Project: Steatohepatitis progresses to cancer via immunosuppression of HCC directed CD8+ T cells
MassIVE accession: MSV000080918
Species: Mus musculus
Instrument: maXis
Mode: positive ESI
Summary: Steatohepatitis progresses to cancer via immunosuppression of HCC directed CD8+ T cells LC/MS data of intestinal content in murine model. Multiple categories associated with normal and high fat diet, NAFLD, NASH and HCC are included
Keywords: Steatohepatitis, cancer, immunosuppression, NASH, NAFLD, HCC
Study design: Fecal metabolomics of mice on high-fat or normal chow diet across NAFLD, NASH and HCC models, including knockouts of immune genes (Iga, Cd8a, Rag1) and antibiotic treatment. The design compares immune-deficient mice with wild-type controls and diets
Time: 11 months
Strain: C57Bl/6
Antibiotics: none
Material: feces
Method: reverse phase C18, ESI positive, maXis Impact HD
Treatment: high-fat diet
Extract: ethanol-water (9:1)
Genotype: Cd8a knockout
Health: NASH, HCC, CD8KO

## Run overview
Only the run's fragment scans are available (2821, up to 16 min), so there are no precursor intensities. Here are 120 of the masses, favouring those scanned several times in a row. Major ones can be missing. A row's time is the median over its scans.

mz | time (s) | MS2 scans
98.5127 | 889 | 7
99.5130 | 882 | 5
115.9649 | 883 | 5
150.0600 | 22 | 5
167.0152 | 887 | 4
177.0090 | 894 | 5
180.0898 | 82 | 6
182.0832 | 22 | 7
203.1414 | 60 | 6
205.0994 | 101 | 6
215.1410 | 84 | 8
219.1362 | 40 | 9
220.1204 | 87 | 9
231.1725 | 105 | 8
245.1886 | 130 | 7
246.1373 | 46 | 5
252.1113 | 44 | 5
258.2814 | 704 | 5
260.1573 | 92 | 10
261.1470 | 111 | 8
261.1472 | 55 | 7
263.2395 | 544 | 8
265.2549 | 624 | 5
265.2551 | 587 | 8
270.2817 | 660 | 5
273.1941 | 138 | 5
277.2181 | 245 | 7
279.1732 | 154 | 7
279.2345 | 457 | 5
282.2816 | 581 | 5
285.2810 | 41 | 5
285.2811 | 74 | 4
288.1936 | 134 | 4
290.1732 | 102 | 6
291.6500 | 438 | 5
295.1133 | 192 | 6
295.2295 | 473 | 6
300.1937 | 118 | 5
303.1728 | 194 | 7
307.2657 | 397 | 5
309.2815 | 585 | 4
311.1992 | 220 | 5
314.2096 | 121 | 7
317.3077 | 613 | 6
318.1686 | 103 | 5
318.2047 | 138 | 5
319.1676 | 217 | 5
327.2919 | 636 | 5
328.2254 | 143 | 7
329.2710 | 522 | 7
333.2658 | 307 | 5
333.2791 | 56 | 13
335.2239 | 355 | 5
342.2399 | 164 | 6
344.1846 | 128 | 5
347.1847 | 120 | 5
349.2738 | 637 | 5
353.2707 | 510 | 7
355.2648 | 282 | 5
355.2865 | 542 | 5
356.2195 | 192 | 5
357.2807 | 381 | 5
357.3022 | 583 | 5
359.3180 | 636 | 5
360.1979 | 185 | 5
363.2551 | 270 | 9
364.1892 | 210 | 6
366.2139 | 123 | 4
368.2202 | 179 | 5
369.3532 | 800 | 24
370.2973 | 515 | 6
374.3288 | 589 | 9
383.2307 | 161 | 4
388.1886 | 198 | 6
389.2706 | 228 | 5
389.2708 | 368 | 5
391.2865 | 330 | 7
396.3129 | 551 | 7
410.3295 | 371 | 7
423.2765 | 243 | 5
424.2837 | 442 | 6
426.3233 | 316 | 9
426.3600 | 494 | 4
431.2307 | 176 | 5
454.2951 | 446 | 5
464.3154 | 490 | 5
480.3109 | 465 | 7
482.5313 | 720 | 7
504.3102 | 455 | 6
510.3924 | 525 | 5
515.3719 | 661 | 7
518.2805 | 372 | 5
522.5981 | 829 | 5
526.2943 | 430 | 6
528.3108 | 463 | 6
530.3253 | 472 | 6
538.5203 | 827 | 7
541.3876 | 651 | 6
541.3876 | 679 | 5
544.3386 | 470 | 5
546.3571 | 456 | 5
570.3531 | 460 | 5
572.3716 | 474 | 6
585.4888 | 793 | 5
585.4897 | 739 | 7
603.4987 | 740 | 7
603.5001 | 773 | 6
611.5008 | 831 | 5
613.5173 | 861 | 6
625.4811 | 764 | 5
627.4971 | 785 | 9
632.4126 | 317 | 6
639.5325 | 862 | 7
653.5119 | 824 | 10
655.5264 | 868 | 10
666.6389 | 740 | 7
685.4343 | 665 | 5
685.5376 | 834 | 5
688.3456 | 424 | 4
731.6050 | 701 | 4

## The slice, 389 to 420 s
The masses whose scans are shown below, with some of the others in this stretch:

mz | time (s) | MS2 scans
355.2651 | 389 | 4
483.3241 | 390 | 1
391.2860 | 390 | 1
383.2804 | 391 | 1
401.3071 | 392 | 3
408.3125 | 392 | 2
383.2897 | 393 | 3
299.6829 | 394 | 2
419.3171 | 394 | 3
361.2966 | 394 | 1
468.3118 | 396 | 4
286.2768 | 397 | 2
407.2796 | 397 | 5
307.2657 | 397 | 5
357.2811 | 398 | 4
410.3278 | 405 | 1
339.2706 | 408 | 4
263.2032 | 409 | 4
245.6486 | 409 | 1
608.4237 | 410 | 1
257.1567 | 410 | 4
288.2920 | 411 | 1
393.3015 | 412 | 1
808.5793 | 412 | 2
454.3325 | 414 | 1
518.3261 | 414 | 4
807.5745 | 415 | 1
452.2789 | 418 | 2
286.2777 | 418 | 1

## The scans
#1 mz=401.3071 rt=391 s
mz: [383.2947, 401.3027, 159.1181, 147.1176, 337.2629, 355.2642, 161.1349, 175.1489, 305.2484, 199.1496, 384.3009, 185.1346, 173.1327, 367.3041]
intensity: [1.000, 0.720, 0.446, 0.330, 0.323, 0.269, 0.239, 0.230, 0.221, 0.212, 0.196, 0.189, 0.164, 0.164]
Peaks explained: 383.2947 C26H39O2+, 159.1181 C12H15+. The ion is C26H41O3+. Likely class: Steroids and steroid derivatives.
Possible structures (probability): CCOC(=O)CCC(C)C1CCC2C3C(O)C(O)C4CC(O)CCC4(C)C3CCC12C as [M+H-2H2O]+: 16%; CC(=O)OC1CCC2(C)C(CCC3C2CCC2(C)C(C(C)CCC(=O)O)CCC32)C1 as [M+H-H2O]+: 4%; CCOC(=O)CCC(C)C1CCC2C3CC(=O)C4CC(O)CCC4(C)C3CCC12C as [M+H-H2O]+ (in silico): 3%; none of these: 77%

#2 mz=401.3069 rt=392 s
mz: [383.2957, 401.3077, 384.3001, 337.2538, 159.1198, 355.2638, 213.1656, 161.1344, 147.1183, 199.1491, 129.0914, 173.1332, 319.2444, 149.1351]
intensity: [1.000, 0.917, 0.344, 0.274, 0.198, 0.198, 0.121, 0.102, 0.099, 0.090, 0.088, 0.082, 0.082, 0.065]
Peaks explained: 383.2957 C26H39O2+, 355.2638 C24H35O2+, 337.2538 C24H33O+. The ion is C26H41O3+. Likely class: Steroids and steroid derivatives.

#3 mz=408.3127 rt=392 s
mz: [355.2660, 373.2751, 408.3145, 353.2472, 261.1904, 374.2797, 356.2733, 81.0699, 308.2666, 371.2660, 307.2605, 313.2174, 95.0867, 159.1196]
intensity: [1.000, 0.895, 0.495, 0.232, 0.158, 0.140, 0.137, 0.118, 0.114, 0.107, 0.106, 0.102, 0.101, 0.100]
Peaks explained: 373.2751 C24H37O3+, 355.2660 C24H35O2+, 313.2174 C21H29O2+, 81.0699 C6H9+. The ion is C24H42NO4+. Likely class: Steroids and steroid derivatives.
Possible structures for C24H38O4 [M+NH4]+ (probability): 3a,7k-chenodeoxy-cholic-acid, CC(CCC(=O)O)C1CCC2C3C(=O)CC4CC(O)CCC4(C)C3CCC12C: 25%; 7alpha-hydroxy-3-oxo-5beta-cholan-24-oate, CC(CCC(=O)O)C1CCC2C3C(O)CC4CC(=O)CCC4(C)C3CCC12C: 11%; 7beta-Hydroxy-12-oxo-5beta-cholan-24-oic Acid, CC(CCC(=O)O)C1CCC2C3C(O)CC4CCCCC4(C)C3CC(=O)C12C: 4%; none of these: 60%

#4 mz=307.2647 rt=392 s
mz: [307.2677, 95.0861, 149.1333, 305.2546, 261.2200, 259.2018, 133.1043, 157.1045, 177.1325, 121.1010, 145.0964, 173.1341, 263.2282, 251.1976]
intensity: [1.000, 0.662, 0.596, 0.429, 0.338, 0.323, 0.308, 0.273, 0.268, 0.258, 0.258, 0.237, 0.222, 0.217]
Fragment formulas: 261.2200 C18H29O+, 149.1333 C11H17+, 121.1010 C9H13+, 95.0861 C7H11+. Tentatively the lipid FA 18:3 ethyl ester (C20H34O2, [M+H]+). Some main peaks are unassigned, so the spectrum may be mixed.

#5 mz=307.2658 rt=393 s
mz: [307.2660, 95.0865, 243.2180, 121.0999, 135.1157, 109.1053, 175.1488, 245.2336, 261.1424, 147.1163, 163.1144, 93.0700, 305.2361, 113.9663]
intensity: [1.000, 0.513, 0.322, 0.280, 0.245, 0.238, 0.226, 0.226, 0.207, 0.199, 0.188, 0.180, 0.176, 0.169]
No formula scored well. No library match.

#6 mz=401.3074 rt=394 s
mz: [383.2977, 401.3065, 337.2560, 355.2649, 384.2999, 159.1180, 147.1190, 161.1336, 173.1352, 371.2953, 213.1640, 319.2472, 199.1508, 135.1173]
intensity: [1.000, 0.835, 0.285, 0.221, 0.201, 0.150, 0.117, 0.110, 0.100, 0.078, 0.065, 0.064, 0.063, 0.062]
Assigned ions: 383.2977 C26H39O2+, 355.2649 C24H35O2+, 337.2560 C24H33O+, 161.1336 C12H17+, 159.1180 C12H15+, 147.1190 C11H15+. The ion is C26H41O3+. Likely class: Steroids and steroid derivatives.

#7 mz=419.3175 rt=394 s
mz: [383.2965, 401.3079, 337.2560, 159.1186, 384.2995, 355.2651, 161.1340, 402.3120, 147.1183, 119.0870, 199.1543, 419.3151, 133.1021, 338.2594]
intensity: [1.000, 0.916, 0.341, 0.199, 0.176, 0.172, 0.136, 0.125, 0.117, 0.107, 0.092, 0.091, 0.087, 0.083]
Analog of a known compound (COC(=O)CCC(C)C1CCC2C3CC(=O)C4CC(O)CCC4(C)C3CCC12C); mass difference +14.0157, +CH2. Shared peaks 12, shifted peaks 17. Likely C26H42O4, observed as [M+H]+. The formula is firmer than the structure.

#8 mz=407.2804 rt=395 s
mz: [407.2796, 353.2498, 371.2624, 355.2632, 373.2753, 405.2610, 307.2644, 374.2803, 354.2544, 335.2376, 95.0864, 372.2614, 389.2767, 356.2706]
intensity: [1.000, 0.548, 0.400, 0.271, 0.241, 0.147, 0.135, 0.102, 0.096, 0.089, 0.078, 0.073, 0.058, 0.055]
Losses from the precursor: 2 H2O to 371.2624, 3 H2O to 353.2498. C24H39O5+; most likely C24H38O5 as [M+H]+. No structure assigned.
Possible structures for C24H38O5 [M+H]+ (probability): 3-alpha-7-beta-12-keto, CC(CCC(=O)O)C1CCC2C3C(O)CC4CC(O)CCC4(C)C3CC(=O)C12C: 14%; 3alpha,9alpha-Dihydroxy-11-oxo-5beta-cholan-24-oic Acid, CC(CCC(=O)O)C1CCC2C3CCC4CC(O)CCC4(C)C3(O)C(=O)CC12C: 6%; CC(CCC(=O)O)C1CCC2C3C(O)CC4CC(O)CCC4(C)C3C(=O)CC12C: 5%; 3alpha,12beta-Dihydroxy-11-oxo-5beta-cholan-24-oic Acid, CC(CCC(=O)O)C1CCC2C3CCC4CC(O)CCC4(C)C3C(=O)C(O)C12C: 5%; none of these: 70%

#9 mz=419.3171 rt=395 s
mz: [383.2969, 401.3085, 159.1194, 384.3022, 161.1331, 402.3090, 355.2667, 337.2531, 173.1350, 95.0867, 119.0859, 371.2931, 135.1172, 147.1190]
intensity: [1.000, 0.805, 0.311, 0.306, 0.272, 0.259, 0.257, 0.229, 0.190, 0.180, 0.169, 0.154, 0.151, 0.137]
C26H43O4+; most likely C26H42O4 as [M+H]+. No structure assigned. Likely class: Steroids and steroid derivatives.

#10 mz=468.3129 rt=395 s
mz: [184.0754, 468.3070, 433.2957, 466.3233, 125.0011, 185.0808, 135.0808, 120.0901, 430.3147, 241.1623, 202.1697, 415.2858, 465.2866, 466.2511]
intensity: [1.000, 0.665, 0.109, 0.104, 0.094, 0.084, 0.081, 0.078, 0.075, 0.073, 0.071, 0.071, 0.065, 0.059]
Ion formula probably C22H47NO7P+.

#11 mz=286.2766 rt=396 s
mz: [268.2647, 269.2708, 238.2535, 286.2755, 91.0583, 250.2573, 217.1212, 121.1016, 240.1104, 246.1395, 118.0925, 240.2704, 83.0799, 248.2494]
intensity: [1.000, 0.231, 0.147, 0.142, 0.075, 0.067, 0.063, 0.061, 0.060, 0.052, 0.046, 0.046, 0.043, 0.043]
Losses from the precursor: H2O to 268.2647. C17H36NO2+; most likely C17H35NO2 as [M+H]+. No structure assigned. This scan alone may not settle the call.

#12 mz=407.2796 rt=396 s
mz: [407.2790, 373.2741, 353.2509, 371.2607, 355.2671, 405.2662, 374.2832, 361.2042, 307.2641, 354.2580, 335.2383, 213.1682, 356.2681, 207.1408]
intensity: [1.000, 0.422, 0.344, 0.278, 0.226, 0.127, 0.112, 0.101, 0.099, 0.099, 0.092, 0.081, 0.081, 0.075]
Losses from the precursor: 2 H2O to 371.2607, 3 H2O to 353.2509. Peaks explained: 371.2607 C24H35O3+, 353.2509 C24H33O2+, 335.2383 C24H31O+, 307.2641 C20H35O2+, 207.1408 C13H19O2+. The ion is C24H39O5+.

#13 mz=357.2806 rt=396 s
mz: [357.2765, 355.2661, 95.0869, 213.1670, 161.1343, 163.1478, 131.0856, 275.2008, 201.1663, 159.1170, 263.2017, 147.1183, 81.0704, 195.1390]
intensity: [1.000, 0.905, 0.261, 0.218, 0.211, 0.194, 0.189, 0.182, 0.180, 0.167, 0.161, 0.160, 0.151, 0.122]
Ion formula probably C24H37O2+.

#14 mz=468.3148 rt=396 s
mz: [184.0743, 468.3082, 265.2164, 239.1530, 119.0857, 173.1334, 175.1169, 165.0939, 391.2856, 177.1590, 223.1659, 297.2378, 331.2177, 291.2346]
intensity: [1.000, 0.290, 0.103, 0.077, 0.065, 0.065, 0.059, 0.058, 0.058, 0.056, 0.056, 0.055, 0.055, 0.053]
The ion is C22H47NO7P+. Likely class: Glycerophospholipids. This scan alone may not settle the call.

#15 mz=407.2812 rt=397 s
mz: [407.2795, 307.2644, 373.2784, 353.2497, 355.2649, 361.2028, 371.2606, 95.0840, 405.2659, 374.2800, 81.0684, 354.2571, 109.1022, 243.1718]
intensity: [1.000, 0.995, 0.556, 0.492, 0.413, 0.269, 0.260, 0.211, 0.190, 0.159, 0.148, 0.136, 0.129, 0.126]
Losses from the precursor: 2 H2O to 371.2606, 3 H2O to 353.2497. [M+H]+ of C24H38O5; a weak lead is CC(CCC(=O)O)C1CCC2C3OC(=O)CC4CC(O)CCC4(C)C3CCC12C or something close to it.

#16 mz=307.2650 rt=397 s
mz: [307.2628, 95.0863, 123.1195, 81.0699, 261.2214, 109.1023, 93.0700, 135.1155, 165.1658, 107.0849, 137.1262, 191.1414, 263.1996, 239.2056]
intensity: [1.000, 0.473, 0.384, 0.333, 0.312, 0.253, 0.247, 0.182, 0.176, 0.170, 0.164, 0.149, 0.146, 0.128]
Losses from the precursor: C2H6O to 261.2214. Assigned product ions: 95.0863 C7H11+, 81.0699 C6H9+. The ion is C20H35O2+.

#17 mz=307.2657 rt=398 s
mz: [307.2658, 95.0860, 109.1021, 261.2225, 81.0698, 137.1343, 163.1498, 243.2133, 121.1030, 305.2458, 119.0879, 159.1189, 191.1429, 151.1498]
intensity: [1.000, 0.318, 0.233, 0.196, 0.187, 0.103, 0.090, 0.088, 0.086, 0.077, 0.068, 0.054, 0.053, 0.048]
Tentative: FA 18:3 ethyl ester (C20H34O2, [M+H]+). Compound class: fatty acid ester.

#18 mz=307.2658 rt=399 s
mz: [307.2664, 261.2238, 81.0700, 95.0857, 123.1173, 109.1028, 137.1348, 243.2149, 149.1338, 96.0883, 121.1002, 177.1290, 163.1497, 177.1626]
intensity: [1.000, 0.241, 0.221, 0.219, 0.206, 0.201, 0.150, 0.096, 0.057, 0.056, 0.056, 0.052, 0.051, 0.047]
Losses from the precursor: C2H6O to 261.2238. Peaks explained: 261.2238 C18H29O+, 81.0700 C6H9+. C20H35O2+; most likely C20H34O2 as [M+H]+. No structure assigned.

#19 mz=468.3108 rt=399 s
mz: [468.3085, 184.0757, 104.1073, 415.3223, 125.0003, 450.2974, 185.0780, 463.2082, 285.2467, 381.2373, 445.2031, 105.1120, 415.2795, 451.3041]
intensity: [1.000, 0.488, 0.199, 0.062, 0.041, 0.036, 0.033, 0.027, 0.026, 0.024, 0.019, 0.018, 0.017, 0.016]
Assigned ions: 450.2974 C22H45NO6P+, 125.0003 C2H6O4P+, 104.1073 C5H14NO+. LPC 14:0, C22H46NO7P, [M+H]+; lysophosphatidylcholine by its class-specific fragments.

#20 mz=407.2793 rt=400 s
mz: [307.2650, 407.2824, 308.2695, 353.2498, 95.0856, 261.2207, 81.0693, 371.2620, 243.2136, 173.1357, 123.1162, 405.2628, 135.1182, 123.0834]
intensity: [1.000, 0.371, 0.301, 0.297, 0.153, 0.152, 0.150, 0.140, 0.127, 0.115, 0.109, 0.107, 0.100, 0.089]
Losses from the precursor: 3 H2O to 353.2498, C6H10O4 to 261.2207. C24H39O5+; most likely C24H38O5 as [M+H]+. No structure assigned. This scan alone may not settle the call.

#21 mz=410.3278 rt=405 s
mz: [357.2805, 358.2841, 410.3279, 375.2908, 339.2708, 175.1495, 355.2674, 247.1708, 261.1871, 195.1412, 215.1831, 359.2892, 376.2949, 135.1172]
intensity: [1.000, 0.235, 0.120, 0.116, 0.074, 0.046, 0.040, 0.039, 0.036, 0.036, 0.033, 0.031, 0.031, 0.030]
Assigned product ions: 375.2908 C24H39O3+, 357.2805 C24H37O2+, 339.2708 C24H35O+, 215.1831 C16H23+, 195.1412 C12H19O2+, 175.1495 C13H19+. [M+NH4]+, C24H40O4, C(CC(=O)O)C(C)C1CCC2C3CCC4CC(O)CCC4(C)C3CC(O)C12C, Deoxycholic acid [level 2]. Compound class: Steroids and steroid derivatives.

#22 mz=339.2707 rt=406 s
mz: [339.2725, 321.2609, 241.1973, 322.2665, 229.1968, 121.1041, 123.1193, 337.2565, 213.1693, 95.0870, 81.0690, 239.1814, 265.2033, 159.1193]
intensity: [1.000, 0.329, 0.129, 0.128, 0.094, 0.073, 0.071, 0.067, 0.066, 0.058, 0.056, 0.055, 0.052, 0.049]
Ion formula probably C24H35O+.

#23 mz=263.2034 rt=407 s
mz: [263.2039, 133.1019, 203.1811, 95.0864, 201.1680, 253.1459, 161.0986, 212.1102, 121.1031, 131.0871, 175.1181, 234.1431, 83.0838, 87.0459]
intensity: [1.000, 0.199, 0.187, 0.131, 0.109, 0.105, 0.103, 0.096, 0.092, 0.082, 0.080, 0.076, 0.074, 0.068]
Losses from the precursor: C2H4O2 to 203.1811. Ion formula probably C17H27O2+.

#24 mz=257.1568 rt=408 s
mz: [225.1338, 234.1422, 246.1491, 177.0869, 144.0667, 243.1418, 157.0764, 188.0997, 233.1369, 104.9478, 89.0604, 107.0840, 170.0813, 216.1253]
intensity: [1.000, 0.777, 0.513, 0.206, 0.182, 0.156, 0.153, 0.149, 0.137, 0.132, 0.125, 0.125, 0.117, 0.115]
Low-mass fragments fit 89.0604 C4H9O2+. No formula scored well. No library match.

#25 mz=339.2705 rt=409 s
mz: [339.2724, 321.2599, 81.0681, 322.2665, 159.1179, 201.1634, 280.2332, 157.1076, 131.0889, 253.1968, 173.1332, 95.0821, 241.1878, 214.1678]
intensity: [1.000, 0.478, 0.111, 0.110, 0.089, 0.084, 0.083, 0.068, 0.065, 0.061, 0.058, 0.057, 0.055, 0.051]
Losses from the precursor: H2O to 321.2599. Ion formula probably C24H35O+.

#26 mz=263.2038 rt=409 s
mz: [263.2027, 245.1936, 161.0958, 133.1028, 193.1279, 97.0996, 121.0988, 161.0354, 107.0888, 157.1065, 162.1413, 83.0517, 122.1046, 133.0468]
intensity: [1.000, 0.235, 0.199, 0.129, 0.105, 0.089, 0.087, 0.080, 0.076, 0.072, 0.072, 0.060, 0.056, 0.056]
Losses from the precursor: H2O to 245.1936. Ion formula probably C17H27O2+.

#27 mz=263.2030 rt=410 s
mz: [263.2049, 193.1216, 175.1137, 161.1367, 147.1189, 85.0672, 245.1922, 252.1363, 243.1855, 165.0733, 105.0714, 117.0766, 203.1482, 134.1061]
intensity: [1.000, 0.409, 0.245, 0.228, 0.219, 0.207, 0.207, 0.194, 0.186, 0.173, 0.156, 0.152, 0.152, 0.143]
Losses from the precursor: H2O to 245.1922. Fragments: 193.1216 C12H17O2+, 175.1137 C12H15O+. Ion formula probably C17H27O2+.

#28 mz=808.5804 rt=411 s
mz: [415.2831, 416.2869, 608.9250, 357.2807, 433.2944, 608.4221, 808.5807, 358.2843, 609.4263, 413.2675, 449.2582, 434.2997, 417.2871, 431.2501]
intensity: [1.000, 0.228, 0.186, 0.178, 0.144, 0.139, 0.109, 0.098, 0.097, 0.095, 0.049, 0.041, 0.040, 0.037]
Ion formula probably C48H80NaO8+. The selected precursor is its M+1 isotope peak.

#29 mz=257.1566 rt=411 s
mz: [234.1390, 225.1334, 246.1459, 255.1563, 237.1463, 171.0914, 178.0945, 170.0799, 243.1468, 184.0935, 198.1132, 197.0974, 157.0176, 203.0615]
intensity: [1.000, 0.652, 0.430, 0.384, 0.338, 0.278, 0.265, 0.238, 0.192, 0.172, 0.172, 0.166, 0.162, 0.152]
No formula scored well. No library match.

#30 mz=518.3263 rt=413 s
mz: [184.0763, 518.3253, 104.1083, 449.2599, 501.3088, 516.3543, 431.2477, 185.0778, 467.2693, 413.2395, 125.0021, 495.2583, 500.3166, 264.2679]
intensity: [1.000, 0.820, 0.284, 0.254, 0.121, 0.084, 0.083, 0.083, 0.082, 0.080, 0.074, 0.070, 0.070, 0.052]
Level 3: LPC 18:3 | C26H48NO7P | [M+H]+.

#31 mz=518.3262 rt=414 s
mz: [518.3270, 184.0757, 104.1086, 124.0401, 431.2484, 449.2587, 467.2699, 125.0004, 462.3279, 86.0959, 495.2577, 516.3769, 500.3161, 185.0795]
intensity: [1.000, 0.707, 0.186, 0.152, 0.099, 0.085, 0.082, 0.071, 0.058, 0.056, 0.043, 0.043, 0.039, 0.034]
lysophosphatidylcholine; LPC 18:3; C26H48NO7P; [M+H]+. The chain is known only by its carbons and double bonds.

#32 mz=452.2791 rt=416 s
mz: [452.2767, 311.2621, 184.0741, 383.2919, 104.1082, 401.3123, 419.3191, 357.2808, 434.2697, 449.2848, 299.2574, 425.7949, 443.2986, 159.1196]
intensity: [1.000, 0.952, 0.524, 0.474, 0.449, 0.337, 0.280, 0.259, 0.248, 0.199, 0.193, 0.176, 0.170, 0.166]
Losses from the precursor: H2O to 434.2697, C2H8NO4P to 311.2621. Ion formula probably C21H43NO7P+. Likely class: Glycerophospholipids.

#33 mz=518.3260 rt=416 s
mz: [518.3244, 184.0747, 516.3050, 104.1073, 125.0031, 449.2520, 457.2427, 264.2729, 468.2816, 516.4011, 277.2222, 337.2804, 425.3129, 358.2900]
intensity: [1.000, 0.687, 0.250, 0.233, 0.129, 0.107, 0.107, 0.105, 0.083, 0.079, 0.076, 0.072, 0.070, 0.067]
Level 3: LPC 18:3 | C26H48NO7P | [M+H]+.

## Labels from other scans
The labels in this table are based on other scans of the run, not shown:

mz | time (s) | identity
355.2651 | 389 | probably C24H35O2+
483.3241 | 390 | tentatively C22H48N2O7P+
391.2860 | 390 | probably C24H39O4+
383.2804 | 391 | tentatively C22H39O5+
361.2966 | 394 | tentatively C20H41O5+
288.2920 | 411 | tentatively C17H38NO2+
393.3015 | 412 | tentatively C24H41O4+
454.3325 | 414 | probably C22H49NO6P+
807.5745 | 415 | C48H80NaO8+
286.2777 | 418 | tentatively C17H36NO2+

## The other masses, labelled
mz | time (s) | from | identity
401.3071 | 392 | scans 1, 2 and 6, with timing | probably [M+H-H2O]+ of the molecule that gives 419.3171 (C26H42O4)
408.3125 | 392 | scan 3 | C24H42NO4+
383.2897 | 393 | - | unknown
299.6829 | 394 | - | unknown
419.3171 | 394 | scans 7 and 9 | probably C26H42O4 [M+H]+
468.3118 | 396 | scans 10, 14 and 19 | LPC 14:0, C22H46NO7P [M+H]+
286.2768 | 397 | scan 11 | probably C17H35NO2 [M+H]+
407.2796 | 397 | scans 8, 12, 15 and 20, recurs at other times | tentatively CC(CCC(=O)O)C1CCC2C3OC(=O)CC4CC(O)CCC4(C)C3CCC12C or an isomer, C24H38O5 [M+H]+ (perhaps background, or a peak's tail)
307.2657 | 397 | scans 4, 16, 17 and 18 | tentatively FA 18:3 ethyl ester, C20H34O2 [M+H]+ (the spectrum may be mixed)
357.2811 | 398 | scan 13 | tentatively C24H37O2+
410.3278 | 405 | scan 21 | putatively Deoxycholic acid, C24H40O4 [M+NH4]+
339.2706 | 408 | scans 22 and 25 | tentatively C24H35O+
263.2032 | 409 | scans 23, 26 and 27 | tentatively C17H27O2+
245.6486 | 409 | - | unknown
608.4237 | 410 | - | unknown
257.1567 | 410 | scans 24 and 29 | unknown
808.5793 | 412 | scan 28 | perhaps an isotope peak of C48H80NaO8+
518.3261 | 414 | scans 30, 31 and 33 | LPC 18:3, C26H48NO7P [M+H]+
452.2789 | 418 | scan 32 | tentatively C21H43NO7P+

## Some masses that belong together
- At 394 s, 2 masses probably come from one molecule, C26H42O4: 419.3171 [M+H]+ and 401.3071 [M+H-H2O]+.